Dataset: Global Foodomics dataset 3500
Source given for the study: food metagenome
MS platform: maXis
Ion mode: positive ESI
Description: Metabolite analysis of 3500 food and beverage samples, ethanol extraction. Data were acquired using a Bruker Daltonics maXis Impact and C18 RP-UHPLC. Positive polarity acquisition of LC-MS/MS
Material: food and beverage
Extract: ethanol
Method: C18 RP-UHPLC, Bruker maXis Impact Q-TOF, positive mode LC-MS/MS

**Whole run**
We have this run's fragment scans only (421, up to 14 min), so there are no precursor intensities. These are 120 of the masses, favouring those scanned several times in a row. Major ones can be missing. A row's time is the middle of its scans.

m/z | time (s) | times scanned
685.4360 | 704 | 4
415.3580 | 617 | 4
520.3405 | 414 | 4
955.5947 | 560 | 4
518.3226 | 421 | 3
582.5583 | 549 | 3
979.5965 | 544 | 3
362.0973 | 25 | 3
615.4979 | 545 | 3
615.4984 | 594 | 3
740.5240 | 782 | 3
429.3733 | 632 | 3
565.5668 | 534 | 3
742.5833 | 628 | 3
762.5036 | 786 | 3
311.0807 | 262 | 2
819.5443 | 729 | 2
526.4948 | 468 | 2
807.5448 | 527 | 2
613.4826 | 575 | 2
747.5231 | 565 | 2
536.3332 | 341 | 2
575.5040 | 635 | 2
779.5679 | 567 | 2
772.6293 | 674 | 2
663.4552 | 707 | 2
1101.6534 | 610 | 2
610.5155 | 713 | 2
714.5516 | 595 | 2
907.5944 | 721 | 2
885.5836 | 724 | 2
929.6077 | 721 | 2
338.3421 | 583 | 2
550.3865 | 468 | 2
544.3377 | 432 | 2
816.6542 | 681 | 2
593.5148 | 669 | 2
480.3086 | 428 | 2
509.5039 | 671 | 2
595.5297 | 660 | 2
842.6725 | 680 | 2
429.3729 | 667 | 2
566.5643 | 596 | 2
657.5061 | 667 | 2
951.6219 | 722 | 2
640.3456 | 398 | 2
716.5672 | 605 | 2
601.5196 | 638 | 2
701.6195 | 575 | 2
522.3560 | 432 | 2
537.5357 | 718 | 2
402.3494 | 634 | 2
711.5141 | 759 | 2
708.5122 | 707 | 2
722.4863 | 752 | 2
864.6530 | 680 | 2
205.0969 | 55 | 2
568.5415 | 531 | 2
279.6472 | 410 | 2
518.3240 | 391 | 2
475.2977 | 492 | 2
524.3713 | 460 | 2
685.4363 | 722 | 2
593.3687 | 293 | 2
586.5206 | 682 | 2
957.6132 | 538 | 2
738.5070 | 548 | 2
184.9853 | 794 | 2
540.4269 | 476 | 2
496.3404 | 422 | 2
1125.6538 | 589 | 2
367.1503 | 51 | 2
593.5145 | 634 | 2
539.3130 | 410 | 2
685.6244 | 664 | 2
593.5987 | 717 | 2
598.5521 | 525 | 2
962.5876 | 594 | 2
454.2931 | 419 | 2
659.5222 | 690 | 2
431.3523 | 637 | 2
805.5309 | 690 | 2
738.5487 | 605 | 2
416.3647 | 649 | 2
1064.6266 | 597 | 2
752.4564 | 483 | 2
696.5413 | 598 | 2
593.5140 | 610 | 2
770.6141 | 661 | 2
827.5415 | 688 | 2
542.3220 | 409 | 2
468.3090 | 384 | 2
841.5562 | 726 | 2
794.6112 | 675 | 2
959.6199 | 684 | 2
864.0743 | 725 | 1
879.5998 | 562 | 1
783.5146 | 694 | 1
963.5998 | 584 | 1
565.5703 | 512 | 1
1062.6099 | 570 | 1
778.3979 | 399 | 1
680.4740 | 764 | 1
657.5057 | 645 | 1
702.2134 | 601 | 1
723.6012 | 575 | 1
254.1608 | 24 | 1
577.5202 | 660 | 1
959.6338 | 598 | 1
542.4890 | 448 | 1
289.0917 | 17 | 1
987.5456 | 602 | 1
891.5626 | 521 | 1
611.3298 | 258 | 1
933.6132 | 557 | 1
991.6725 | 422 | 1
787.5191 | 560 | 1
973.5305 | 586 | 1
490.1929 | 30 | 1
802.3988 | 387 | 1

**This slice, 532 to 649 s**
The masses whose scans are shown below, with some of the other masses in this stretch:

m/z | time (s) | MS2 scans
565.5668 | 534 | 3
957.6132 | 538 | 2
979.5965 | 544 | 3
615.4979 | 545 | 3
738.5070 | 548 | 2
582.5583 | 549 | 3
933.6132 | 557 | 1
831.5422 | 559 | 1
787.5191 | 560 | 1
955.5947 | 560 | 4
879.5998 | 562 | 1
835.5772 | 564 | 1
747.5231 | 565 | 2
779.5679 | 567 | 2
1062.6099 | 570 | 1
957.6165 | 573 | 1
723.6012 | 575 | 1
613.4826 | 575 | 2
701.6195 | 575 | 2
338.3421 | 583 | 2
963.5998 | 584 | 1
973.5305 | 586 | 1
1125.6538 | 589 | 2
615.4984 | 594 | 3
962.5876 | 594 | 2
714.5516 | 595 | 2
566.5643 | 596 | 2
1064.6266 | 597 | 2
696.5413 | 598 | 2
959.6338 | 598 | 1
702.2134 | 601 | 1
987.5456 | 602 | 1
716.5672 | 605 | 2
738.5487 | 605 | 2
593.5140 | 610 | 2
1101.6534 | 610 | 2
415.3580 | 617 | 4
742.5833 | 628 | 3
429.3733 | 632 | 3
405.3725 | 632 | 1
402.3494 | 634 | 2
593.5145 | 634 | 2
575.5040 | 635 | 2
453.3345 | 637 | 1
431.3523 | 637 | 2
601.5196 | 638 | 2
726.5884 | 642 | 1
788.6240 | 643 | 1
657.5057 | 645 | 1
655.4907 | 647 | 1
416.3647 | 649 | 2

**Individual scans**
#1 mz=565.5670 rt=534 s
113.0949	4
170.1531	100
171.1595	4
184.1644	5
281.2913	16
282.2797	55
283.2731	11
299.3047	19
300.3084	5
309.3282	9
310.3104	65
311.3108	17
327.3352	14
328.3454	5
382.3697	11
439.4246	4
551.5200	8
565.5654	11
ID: Ion formula probably C36H73N2O2+. A better scan would help confirm this.

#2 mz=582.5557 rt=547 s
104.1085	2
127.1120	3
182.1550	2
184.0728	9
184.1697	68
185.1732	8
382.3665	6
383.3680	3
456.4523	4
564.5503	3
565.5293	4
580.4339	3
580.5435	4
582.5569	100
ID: Ranked ion formulas (unconfirmed): C35H72N3O3+, score 0.59. Top candidate: [M+H]+ of C35H71N3O3. Assuming C35H72N3O3+: fragments: 565.5293 C35H69N2O3+, 456.4523 C27H58N3O2+, 184.1697 C11H22NO+, 127.1120 C8H15O+.

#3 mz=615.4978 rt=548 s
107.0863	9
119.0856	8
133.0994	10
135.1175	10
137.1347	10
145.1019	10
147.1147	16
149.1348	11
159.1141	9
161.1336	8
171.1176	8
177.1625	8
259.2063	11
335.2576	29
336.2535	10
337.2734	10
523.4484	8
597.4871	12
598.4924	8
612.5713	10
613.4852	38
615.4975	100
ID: Composition C39H67O5+; not identified further.

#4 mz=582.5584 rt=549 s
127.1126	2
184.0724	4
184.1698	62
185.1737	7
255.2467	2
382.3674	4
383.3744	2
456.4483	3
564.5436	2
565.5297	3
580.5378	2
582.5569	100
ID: Ranked ion formulas (unconfirmed): C35H72N3O3+, score 0.59. Top candidate: [M+H]+ of C35H71N3O3. Assuming C35H72N3O3+: fragments: 565.5297 C35H69N2O3+, 382.3674 C24H48NO2+, 184.1698 C11H22NO+.

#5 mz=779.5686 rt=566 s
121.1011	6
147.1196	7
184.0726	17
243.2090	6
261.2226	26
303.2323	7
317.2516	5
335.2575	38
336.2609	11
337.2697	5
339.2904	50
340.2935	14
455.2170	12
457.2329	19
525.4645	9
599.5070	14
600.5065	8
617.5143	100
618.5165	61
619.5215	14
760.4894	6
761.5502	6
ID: Precursor loses C6H10O5 to 617.5143, C6H12O6 to 599.5070. By mass alone: 121.1011 C9H13+.

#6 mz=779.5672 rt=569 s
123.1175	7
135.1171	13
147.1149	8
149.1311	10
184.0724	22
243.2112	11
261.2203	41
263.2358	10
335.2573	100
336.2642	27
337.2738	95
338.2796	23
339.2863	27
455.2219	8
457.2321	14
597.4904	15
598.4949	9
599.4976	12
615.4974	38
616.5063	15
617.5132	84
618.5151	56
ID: Precursor loses C6H10O5 to 617.5132. By mass alone: 135.1171 C10H15+, 123.1175 C9H15+.

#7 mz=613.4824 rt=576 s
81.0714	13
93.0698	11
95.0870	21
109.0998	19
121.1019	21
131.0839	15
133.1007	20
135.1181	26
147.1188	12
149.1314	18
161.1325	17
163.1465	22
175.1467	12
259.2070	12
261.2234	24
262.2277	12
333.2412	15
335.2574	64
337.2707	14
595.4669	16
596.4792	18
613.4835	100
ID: Composition C39H65O5+; not identified further. A better scan would help confirm this.

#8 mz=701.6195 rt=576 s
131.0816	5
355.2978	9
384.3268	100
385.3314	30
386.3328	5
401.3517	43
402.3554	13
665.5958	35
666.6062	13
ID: Ion formula probably C44H81N2O4+. Class: Fatty Acyls.
Peak formulas, by exact mass: 131.0816: C5H11N2O2+; 384.3268: C26H42NO+; 401.3517: C26H45N2O+; 666.6062: C44H78N2O2+•
Chance of each structure for C44H80N2O4 [M+H]+: CCCCCCC(O)CCCCCCCCCCC(=O)NCc1cccc(CNC(=O)CCCCCCCCCCC(O)CCCCCC)c1: 0.28; CCCCCCC(O)CCCCCCCCCCC(=O)NCc1ccc(CNC(=O)CCCCCCCCCCC(O)CCCCCC)cc1: 0.17; CCCCCCCC(O)CCCCCCCCCC(=O)NCc1cccc(CNC(=O)CCCCCCCCCC(O)CCCCCCC)c1: 0.03; none of these: 0.52

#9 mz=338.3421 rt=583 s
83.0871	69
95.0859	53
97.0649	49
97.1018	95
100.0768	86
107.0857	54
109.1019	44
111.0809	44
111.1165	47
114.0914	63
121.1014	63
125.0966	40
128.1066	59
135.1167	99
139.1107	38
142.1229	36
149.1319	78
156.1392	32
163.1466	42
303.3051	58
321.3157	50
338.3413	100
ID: A weak lead: FA 22:1 amide, C22H43NO, [M+H]+.
Peak formulas, by exact mass: 95.0859: C7H11+; 97.0649: C6H9O+; 97.1018: C7H13+; 100.0768: C5H10NO+; 107.0857: C8H11+; 109.1019: C8H13+; 111.0809: C7H11O+; 111.1165: C8H15+; 114.0914: C6H12NO+; 121.1014: C9H13+; 125.0966: C8H13O+; 128.1066: C7H14NO+; 135.1167: C10H15+; 142.1229: C8H16NO+; 149.1319: C11H17+; 156.1392: C9H18NO+; 303.3051: C22H39+ (H2O + NH3 lost); 321.3157: C22H41O+ (NH3 lost); 338.3413: precursor

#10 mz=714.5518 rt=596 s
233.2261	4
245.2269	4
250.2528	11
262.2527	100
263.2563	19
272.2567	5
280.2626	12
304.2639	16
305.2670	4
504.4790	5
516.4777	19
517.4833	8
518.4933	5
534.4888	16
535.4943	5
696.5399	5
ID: A weak lead: HexCer 34:2;O3, C40H75NO9, [M+H]+.
Peak formulas, by exact mass: 233.2261: C17H29+; 250.2528: C17H32N+; 262.2527: C18H32N+; 304.2639: C20H34NO+; 504.4790: C33H62NO2+; 516.4777: C34H62NO2+; 518.4933: C34H64NO2+; 534.4888: C34H64NO3+; 696.5399: C40H74NO8+ (H2O lost)

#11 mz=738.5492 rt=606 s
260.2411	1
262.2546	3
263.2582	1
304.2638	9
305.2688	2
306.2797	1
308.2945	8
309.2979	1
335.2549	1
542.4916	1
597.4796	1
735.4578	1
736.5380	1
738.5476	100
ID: Probably HexCer 34:1;O3, C40H77NO9, as [M+Na]+. Another ion of the same compound would help confirm this.
Peak formulas, by exact mass: 304.2638: C20H34NO+; 306.2797: C20H36NO+; 308.2945: C20H38NO+; 335.2549: C19H36NaO3+; 542.4916: C34H65NNaO2+; 738.5476: precursor

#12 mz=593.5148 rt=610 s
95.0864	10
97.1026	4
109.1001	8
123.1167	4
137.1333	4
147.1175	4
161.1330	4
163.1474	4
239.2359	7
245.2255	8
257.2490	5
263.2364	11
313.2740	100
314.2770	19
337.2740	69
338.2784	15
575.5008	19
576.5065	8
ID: Ion formula probably C37H69O5+.
Peak formulas, by exact mass: 95.0864: C7H11+; 147.1175: C11H15+; 263.2364: C18H31O+; 313.2740: C19H37O3+; 337.2740: C21H37O3+

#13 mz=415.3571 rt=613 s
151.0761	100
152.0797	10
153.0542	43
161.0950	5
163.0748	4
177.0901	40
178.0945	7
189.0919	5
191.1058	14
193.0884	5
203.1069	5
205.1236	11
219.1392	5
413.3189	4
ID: Ion formula probably C28H47O2+.
Peak formulas, by exact mass: 151.0761: C9H11O2+; 163.0748: C10H11O2+; 189.0919: C12H13O2+; 203.1069: C13H15O2+; 205.1236: C13H17O2+; 219.1392: C14H19O2+
Chance of each structure for C28H46O2 [M+H]+: CC(C)=CCCC(C)CCCC(C)CCCC1(C)CCc2c(C)c(O)cc(C)c2O1: 0.19; CC(C)=CCCC(C)CCCC(C)CCCC1(C)CCc2cc(O)c(C)c(C)c2O1: 0.18; none of these: 0.63

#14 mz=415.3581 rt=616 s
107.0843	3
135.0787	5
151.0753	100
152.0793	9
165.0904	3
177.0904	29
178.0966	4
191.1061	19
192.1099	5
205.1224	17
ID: Ranked ion formulas (unconfirmed): C28H47O2+, score 0.56. Assuming C28H47O2+: peaks explained: 205.1224 C13H17O2+, 191.1061 C12H15O2+, 177.0904 C11H13O2+, 151.0753 C9H11O2+.

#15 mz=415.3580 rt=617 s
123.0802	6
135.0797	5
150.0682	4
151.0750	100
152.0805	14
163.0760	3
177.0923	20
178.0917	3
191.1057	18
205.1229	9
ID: Ion formula probably C28H47O2+. Class: Prenol lipids.
Peak formulas, by exact mass: 123.0802: C8H11O+; 135.0797: C9H11O+; 151.0750: C9H11O2+; 205.1229: C13H17O2+
Chance of each structure for C28H46O2 [M+H]+: CC(C)=CCCC(C)CCCC(C)CCCC1(C)CCc2cc(O)c(C)c(C)c2O1: 0.28; CC(C)=CCCC(C)CCCC(C)CCCC1(C)CCc2c(C)c(O)cc(C)c2O1: 0.13; none of these: 0.59

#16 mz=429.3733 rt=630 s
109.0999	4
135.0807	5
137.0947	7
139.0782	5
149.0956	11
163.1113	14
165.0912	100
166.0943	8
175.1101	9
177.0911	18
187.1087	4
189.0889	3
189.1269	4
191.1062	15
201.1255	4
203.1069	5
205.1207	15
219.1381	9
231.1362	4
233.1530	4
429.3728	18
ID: Likely formula C29H48O2 ([M+H]+, ion C29H49O2+). Class: Prenol lipids.
Peak formulas, by exact mass: 135.0807: C9H11O+; 149.0956: C10H13O+; 163.1113: C11H15O+; 165.0912: C10H13O2+; 177.0911: C11H13O2+; 191.1062: C12H15O2+; 203.1069: C13H15O2+; 219.1381: C14H19O2+; 233.1530: C15H21O2+; 429.3728: precursor

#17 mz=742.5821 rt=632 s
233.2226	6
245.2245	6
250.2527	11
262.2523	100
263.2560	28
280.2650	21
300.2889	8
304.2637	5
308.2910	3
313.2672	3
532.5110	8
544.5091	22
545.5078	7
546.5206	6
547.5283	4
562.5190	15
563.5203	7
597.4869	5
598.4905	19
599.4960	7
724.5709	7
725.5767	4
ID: Composition C42H80NO9+; not identified further.

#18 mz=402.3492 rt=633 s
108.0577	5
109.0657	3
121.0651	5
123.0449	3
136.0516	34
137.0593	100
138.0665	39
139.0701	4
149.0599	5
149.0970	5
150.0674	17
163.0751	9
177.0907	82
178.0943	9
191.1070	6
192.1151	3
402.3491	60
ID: By mass alone: 138.0665 C6H8N3O+, 121.0651 C8H9O+.

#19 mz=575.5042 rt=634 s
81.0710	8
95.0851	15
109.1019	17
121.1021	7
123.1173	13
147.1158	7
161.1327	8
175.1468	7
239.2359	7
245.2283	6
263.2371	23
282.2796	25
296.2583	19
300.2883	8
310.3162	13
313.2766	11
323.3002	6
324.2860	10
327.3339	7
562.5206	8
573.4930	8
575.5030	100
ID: Ion formula probably C37H67O4+.

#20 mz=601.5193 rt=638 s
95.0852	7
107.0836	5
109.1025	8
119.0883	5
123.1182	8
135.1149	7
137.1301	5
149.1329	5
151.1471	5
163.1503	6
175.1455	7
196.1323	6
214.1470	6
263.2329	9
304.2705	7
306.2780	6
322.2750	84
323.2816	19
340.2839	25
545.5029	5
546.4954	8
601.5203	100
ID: Composition C39H69O4+; not identified further. A better scan would help confirm this. Some main peaks are unassigned, so the spectrum may be mixed.

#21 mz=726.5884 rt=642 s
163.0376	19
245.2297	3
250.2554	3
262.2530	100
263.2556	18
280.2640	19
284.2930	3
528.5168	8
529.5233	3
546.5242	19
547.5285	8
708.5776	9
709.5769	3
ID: A weak lead: HexCer 36:2;O2, C42H79NO8, [M+H]+.
Peak formulas, by exact mass: 262.2530: C18H32N+; 280.2640: C18H34NO+; 546.5242: C36H68NO2+; 708.5776: C42H78NO7+ (H2O lost)

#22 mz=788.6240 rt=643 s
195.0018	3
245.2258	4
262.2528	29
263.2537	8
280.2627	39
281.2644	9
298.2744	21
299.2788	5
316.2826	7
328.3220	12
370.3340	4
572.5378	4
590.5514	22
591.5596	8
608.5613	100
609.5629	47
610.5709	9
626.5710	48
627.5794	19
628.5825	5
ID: A weak lead: HexCer 38:1;O4, C44H85NO10, [M+H]+.
Peak formulas, by exact mass: 245.2258: C18H29+; 262.2528: C18H32N+; 298.2744: C18H36NO2+; 328.3220: C20H42NO2+; 590.5514: C38H72NO3+; 608.5613: C38H74NO4+; 626.5710: C38H76NO5+

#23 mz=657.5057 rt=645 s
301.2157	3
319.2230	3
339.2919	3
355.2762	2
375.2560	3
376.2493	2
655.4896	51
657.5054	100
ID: Composition C39H70NaO6+; not identified further.

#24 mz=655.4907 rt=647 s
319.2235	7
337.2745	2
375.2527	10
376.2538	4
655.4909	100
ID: Ion formula probably C39H68NaO6+.
Peak formulas, by exact mass: 337.2745: C21H37O3+; 375.2527: C23H35O4+; 655.4909: precursor

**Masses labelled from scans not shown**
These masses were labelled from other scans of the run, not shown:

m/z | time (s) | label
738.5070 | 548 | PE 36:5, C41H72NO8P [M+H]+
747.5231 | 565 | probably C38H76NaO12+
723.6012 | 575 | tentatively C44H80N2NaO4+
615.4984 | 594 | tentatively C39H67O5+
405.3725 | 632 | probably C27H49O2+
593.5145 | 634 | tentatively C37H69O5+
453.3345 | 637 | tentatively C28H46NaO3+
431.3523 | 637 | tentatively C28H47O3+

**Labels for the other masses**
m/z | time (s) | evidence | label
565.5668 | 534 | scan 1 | tentatively C36H73N2O2+
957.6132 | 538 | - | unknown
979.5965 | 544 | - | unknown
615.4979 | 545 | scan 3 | probably C39H67O5+
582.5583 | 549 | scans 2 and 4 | unknown
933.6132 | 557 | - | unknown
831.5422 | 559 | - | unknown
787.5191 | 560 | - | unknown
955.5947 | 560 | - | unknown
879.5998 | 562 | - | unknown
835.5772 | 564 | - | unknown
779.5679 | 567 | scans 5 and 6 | unknown
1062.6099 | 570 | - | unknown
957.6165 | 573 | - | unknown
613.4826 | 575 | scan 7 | probably C39H65O5+
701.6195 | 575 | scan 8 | tentatively C44H81N2O4+
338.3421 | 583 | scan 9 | tentatively FA 22:1 amide, C22H43NO [M+H]+, usually a lab contaminant
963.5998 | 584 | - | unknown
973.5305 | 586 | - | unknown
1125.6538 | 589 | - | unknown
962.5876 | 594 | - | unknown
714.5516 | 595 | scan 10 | tentatively HexCer 34:2;O3, C40H75NO9 [M+H]+
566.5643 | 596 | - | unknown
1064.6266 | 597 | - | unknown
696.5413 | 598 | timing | probably [M+H-H2O]+ of the molecule that gives 714.5516 (tentatively HexCer 34:2;O3)
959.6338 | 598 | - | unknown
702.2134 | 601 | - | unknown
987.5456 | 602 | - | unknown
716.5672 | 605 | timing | probably [M+H]+ of the molecule that gives 738.5487 (likely HexCer 34:1;O3)
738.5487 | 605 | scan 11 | likely HexCer 34:1;O3, C40H77NO9 [M+Na]+
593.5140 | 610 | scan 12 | tentatively C37H69O5+
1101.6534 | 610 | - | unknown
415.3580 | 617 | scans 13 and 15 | tentatively C28H47O2+
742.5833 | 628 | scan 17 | probably C42H80NO9+
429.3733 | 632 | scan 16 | probably C29H48O2 [M+H]+
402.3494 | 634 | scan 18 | unknown
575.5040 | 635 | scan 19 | tentatively C37H67O4+
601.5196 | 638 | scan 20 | probably C39H69O4+ (the spectrum may be mixed)
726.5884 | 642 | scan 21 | tentatively HexCer 36:2;O2, C42H79NO8 [M+H]+
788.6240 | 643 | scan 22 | tentatively HexCer 38:1;O4, C44H85NO10 [M+H]+
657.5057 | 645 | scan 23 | probably C39H70NaO6+
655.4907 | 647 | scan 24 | tentatively C39H68NaO6+
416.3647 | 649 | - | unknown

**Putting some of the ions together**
- At 595 s, 2 masses probably come from one molecule, tentatively HexCer 34:2;O3 (C40H75NO9): 714.5516 [M+H]+ and 696.5413 [M+H-H2O]+.
- At 605 s, 2 masses probably come from one molecule, likely HexCer 34:1;O3 (C40H77NO9): 738.5487 [M+Na]+ and 716.5672 [M+H]+.